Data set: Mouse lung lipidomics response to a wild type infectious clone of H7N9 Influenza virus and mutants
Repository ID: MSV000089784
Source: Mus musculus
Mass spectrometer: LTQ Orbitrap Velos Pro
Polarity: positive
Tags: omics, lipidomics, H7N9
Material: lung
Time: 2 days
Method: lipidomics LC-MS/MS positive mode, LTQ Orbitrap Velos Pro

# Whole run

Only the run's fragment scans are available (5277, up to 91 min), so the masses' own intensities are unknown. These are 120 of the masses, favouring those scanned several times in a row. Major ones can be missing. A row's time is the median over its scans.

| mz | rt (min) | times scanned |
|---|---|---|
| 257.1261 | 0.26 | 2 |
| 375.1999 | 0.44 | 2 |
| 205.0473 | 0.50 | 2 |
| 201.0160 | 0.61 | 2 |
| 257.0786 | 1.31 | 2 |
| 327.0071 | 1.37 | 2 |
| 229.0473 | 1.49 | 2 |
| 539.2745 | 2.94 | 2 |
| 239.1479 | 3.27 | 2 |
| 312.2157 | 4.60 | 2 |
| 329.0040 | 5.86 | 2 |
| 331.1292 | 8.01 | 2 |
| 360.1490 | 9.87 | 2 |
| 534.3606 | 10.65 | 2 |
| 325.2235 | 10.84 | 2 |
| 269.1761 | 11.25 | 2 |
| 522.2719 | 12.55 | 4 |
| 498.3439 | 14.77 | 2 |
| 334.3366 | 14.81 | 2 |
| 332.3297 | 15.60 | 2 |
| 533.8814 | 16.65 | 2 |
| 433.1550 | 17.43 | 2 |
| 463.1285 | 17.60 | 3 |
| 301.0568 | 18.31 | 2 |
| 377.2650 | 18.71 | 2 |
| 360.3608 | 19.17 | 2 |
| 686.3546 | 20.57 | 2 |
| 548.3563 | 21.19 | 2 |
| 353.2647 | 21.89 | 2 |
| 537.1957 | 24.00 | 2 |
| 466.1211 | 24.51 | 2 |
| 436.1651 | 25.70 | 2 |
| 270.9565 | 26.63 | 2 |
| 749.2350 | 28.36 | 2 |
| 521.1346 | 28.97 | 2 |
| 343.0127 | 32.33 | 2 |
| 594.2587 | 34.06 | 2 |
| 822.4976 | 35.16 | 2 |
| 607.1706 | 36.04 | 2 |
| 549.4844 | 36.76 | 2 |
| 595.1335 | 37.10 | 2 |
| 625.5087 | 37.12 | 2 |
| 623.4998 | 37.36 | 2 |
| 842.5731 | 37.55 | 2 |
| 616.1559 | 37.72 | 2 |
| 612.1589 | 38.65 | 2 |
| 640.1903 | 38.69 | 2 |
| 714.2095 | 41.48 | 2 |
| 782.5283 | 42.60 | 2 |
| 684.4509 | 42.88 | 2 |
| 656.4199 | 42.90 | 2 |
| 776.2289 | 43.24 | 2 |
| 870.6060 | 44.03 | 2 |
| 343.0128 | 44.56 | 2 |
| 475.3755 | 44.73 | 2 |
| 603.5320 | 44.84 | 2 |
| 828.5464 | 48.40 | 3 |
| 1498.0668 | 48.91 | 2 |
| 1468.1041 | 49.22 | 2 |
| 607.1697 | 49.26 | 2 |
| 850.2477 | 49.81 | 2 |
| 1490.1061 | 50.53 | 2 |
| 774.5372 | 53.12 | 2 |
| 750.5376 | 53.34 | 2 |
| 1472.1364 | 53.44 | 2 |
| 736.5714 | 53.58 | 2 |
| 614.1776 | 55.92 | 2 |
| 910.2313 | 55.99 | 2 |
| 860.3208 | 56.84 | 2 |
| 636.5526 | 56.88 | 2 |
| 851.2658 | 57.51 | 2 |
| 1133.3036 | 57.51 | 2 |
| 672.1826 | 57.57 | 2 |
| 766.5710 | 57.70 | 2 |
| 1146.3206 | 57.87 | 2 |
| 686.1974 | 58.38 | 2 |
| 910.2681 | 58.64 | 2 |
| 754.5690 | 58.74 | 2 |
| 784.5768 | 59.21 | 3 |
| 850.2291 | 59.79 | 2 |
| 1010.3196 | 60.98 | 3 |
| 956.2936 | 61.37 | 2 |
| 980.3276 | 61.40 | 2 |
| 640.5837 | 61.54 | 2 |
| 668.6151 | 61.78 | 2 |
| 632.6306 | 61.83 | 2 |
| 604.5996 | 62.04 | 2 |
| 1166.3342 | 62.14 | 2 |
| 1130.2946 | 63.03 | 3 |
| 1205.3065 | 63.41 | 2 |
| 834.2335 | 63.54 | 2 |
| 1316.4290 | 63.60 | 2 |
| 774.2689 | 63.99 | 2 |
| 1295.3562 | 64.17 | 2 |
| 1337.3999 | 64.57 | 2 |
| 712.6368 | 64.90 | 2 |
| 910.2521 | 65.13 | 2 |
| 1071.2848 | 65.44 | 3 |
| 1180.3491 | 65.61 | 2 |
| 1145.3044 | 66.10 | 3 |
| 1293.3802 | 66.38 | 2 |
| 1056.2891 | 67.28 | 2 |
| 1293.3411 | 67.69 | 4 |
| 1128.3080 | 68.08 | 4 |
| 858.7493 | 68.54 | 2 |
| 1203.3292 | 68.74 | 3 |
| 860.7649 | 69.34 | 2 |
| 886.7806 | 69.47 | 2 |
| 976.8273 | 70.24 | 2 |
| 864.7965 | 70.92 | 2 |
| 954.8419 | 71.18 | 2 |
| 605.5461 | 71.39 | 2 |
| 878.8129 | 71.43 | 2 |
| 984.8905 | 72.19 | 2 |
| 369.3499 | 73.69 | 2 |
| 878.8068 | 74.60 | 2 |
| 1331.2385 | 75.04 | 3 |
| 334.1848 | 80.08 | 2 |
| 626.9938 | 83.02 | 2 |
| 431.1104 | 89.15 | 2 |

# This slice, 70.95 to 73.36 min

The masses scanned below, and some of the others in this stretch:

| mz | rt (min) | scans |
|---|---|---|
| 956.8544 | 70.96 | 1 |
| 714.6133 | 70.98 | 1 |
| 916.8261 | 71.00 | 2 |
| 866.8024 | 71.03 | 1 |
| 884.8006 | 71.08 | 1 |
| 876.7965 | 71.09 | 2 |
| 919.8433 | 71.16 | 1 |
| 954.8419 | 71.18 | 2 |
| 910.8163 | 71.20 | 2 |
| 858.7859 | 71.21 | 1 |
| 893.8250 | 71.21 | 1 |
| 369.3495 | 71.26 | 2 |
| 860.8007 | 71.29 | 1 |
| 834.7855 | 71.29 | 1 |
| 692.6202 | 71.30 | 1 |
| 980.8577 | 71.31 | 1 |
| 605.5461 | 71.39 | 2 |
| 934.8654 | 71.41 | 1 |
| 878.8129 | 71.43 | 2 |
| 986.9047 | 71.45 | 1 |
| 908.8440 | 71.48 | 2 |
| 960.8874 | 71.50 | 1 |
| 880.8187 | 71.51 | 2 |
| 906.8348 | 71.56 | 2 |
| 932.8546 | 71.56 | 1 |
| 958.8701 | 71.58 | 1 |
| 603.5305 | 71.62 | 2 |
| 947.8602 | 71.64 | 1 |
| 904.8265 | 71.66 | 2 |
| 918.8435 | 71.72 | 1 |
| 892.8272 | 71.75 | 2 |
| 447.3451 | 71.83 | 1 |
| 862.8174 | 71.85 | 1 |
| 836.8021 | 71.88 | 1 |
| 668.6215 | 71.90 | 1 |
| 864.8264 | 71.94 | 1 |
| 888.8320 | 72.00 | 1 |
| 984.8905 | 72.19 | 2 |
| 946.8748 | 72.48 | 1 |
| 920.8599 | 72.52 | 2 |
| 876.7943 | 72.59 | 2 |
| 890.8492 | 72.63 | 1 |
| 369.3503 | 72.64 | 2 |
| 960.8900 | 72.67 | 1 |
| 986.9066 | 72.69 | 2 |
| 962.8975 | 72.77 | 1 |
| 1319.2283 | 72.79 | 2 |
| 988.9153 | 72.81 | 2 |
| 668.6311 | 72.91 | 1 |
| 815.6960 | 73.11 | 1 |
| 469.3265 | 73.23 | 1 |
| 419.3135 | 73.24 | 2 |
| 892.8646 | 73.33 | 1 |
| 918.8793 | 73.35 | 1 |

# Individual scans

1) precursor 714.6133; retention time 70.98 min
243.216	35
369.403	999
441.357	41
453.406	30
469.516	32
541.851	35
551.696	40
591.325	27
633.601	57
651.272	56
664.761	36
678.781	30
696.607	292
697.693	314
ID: Ion formula probably C49H80NO2+. A better scan would help confirm this. Much of the strong signal is not assigned to this ion.

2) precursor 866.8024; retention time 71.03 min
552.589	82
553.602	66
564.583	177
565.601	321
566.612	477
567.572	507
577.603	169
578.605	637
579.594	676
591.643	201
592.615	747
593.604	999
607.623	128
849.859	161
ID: Ion formula probably C54H106NO6+. What was isolated is the M+2 isotope of that ion.

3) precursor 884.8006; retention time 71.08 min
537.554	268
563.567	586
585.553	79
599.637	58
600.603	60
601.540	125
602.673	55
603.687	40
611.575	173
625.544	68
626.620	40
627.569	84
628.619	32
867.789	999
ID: Ion formula probably C57H106NO5+. A better scan would help confirm this.

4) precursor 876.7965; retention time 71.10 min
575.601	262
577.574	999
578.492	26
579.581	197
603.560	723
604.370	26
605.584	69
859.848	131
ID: Ion formula probably C55H106NO6+.
Assigned peaks: m/z 603.560 C39H73NO3+•; m/z 605.584 C40H77O3+

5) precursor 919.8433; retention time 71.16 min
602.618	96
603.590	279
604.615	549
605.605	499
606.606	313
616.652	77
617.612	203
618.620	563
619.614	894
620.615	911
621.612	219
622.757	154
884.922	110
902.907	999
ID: Ion formula probably C57H111N2O6+. This ion alone may not settle the call.

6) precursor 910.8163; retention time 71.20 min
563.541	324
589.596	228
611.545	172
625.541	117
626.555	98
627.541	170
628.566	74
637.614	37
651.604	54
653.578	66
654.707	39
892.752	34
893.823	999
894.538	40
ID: The ion is C59H108NO5+. A better scan would help confirm this.

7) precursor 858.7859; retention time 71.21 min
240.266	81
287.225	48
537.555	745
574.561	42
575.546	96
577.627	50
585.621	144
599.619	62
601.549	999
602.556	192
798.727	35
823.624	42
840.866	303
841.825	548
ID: Ion formula probably C55H104NO5+. Much of the strong signal is not assigned to this ion.

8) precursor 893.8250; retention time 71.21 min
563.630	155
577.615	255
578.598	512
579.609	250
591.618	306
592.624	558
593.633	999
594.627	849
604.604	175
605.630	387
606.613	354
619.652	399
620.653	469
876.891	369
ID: Ion formula probably C55H109N2O6+. This ion alone may not settle the call.
Assigned peaks: m/z 591.618 C39H79N2O+; m/z 593.633 C39H81N2O+; m/z 604.604 C40H78NO2+; m/z 605.630 C40H81N2O+; m/z 606.613 C40H80NO2+

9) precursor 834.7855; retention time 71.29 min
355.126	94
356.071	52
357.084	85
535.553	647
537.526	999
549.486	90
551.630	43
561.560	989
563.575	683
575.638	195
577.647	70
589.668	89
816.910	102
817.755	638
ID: Ion formula probably C53H104NO5+.

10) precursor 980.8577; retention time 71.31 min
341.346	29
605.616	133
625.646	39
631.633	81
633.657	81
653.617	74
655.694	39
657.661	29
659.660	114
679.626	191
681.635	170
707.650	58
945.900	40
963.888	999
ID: Ion formula probably C63H114NO6+. Much of the strong signal is not assigned to this ion.

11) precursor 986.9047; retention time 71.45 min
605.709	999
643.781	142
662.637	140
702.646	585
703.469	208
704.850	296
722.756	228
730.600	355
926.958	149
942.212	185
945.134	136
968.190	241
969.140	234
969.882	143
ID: Ion formula probably C63H120NO6+.

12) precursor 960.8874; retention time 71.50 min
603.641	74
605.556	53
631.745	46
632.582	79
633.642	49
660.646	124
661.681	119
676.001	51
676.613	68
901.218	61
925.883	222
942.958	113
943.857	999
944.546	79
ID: Ion formula probably C61H118NO6+.

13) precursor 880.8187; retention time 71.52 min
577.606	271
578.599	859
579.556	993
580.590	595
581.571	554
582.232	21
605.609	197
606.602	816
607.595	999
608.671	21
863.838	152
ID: Ion formula probably C55H108NO6+. What was isolated is the M+2 isotope of that ion.

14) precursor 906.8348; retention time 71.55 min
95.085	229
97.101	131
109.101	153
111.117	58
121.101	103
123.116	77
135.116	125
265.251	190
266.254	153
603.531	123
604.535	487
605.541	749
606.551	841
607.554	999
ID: Ion formula probably C57H110NO6+. What was isolated is the M+2 isotope of that ion.

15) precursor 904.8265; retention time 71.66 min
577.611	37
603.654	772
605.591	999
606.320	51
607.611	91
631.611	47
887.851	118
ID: The ion is C57H110NO6+. A better scan would help confirm this.

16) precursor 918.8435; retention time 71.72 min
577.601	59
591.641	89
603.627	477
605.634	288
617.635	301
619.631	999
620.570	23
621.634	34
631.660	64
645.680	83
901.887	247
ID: Ion formula probably C58H112NO6+.

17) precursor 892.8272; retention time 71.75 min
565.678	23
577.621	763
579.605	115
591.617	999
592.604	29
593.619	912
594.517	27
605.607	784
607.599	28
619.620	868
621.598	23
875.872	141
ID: Ion formula probably C56H110NO6+. A better scan would help confirm this.

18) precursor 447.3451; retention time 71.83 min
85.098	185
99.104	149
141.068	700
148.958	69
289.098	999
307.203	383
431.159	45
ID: Ion formula probably C28H47O4+. A better scan would help confirm this. Much of the strong signal is not assigned to this ion.

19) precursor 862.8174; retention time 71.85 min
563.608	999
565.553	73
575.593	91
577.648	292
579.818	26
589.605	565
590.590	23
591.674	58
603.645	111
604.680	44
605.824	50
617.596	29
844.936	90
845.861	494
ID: Ion formula probably C55H108NO5+.
Assigned peaks: m/z 563.608 C39H79O+; m/z 565.553 C37H73O3+; m/z 603.645 C42H83O+

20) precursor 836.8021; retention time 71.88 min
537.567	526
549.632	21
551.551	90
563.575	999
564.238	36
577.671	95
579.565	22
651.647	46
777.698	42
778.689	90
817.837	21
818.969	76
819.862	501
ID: Ion formula probably C53H106NO5+. A better scan would help confirm this.

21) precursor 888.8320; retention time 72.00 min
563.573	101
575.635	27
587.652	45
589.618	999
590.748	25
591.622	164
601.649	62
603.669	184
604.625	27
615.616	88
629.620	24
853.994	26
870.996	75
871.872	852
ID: Ion formula probably C57H110NO5+. A better scan would help confirm this.

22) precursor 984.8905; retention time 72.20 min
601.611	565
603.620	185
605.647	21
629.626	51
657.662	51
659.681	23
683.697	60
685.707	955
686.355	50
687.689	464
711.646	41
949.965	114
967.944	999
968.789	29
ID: Ion formula probably C63H118NO6+. Class: Glycerolipids.
Assigned peaks: m/z 711.646 C44H87O6+

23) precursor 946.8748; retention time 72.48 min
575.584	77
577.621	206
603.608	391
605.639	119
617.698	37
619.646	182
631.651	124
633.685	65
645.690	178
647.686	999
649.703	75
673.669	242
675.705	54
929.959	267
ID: Ion formula probably C60H116NO6+.

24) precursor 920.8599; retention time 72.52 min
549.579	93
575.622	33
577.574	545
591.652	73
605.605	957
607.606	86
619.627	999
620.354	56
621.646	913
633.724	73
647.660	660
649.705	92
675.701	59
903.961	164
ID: Ion formula probably C58H114NO6+. Class: Glycerolipids.
Assigned peaks: m/z 633.724 C45H93+; m/z 675.701 C46H91O2+

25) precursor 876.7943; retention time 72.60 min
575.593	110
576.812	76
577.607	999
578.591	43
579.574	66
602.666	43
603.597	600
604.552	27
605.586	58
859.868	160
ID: The ion is C55H106NO6+. A better scan would help confirm this.

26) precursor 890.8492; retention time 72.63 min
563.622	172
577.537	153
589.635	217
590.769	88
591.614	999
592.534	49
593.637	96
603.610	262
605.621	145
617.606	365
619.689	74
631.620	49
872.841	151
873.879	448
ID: Ion formula probably C57H112NO5+.

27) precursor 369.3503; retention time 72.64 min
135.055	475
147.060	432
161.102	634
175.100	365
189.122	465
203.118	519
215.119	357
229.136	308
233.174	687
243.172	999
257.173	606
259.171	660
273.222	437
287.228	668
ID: The ion is C27H45+. A better scan would help confirm this. Much of the strong signal is not assigned to this ion.

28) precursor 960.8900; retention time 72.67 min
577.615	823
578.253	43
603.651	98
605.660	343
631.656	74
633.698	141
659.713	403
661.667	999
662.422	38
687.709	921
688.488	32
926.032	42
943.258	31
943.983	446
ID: Ion formula probably C61H118NO6+.

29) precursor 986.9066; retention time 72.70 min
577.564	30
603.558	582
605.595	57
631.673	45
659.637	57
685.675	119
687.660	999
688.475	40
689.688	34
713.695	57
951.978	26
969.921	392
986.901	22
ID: The ion is C63H120NO6+. Class: Glycerolipids. A better scan would help confirm this.
Assigned peaks: m/z 603.558 C39H73NO3+•; m/z 631.673 C44H87O+; m/z 687.660 C46H87O3+; m/z 986.901 precursor

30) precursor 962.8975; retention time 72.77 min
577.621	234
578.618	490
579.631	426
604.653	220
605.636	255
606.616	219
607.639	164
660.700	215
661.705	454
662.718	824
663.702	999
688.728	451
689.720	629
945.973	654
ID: Ion formula probably C61H118NO6+. Class: Glycerolipids. What was isolated is the M+2 isotope of that ion.

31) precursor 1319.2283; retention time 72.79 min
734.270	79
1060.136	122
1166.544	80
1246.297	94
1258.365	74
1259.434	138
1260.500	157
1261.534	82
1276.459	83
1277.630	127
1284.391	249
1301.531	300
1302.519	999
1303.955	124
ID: Ion formula probably C90H160NO4+. This ion alone may not settle the call.

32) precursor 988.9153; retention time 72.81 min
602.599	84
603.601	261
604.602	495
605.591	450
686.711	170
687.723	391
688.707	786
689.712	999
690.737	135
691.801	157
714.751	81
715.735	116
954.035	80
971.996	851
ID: Ion formula probably C63H120NO6+. What was isolated is the M+2 isotope of that ion.

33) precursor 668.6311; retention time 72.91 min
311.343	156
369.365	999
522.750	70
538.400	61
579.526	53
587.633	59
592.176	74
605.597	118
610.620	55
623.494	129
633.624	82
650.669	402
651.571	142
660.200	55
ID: The ion is C45H82NO2+. A better scan would help confirm this. Much of the strong signal is not assigned to this ion.

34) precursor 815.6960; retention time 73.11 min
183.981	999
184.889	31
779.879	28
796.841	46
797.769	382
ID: Ion formula probably C47H96N2O6P+. A better scan would help confirm this.

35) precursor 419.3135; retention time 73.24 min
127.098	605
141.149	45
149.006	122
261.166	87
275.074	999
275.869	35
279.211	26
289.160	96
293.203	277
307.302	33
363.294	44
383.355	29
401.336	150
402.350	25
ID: The ion is C26H43O4+. A better scan would help confirm this. Much of the strong signal is not assigned to this ion.

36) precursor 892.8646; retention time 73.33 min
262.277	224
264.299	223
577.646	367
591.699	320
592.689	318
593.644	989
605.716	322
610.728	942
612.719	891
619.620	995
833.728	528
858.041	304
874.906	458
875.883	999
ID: Ion formula probably C57H114NO5+. A better scan would help confirm this.

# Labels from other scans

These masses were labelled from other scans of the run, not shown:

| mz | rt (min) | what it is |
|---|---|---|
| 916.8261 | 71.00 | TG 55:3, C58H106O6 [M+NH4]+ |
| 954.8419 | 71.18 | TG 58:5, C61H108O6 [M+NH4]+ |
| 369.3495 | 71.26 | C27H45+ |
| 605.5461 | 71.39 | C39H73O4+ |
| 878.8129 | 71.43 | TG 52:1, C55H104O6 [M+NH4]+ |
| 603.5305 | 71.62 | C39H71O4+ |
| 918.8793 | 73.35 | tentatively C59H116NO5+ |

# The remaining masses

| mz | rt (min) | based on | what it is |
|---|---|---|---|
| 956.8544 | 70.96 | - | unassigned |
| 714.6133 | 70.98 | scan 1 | tentatively C49H80NO2+ (the spectrum may be mixed) |
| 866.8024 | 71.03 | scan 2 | perhaps an isotope peak of C54H106NO6+ |
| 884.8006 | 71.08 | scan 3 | tentatively C57H106NO5+ |
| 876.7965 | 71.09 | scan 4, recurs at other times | tentatively C55H106NO6+ (perhaps background, or a peak's tail) |
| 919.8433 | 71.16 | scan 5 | tentatively C57H111N2O6+ |
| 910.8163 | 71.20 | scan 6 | probably C59H108NO5+ |
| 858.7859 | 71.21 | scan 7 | tentatively C55H104NO5+ (the spectrum may be mixed) |
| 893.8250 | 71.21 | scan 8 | tentatively C55H109N2O6+ |
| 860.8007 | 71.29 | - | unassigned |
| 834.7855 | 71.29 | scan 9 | tentatively C53H104NO5+ |
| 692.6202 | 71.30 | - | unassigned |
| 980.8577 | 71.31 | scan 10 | tentatively C63H114NO6+ (the spectrum may be mixed) |
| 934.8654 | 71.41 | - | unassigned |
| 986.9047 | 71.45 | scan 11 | tentatively C63H120NO6+ |
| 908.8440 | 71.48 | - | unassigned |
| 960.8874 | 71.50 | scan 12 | tentatively C61H118NO6+ |
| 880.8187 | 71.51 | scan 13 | perhaps an isotope peak of C55H108NO6+ |
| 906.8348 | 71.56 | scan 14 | perhaps an isotope peak of C57H110NO6+ |
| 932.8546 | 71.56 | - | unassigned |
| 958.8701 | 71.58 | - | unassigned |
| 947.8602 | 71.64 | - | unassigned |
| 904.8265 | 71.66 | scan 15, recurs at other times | probably C57H110NO6+ (perhaps background, or a peak's tail) |
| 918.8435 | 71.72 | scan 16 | tentatively C58H112NO6+ |
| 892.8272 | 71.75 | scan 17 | tentatively C56H110NO6+ |
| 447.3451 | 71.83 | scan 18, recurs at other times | tentatively C28H47O4+ (the spectrum may be mixed) (perhaps background, or a peak's tail) |
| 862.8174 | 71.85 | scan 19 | tentatively C55H108NO5+ |
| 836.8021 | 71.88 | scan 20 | tentatively C53H106NO5+ |
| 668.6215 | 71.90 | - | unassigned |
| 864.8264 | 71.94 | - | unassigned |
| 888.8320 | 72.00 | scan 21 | tentatively C57H110NO5+ |
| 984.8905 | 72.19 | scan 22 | tentatively C63H118NO6+ |
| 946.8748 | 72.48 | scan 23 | tentatively C60H116NO6+ |
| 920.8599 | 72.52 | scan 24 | tentatively C58H114NO6+ |
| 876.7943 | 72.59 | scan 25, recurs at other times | probably C55H106NO6+ (perhaps background, or a peak's tail) |
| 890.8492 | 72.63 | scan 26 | tentatively C57H112NO5+ |
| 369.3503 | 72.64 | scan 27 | probably C27H45+ (the spectrum may be mixed) |
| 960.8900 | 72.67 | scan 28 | tentatively C61H118NO6+ |
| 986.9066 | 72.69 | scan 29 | probably C63H120NO6+ |
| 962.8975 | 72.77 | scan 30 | perhaps an isotope peak of C61H118NO6+ |
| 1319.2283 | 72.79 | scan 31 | tentatively C90H160NO4+ |
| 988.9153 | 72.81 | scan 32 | perhaps an isotope peak of C63H120NO6+ |
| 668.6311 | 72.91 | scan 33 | probably C45H82NO2+ (the spectrum may be mixed) |
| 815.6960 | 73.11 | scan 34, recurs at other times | tentatively C47H96N2O6P+ (perhaps background, or a peak's tail) |
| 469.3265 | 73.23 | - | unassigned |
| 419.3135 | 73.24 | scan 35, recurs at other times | probably C26H43O4+ (the spectrum may be mixed) (perhaps background, or a peak's tail) |
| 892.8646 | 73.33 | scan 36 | tentatively C57H114NO5+ |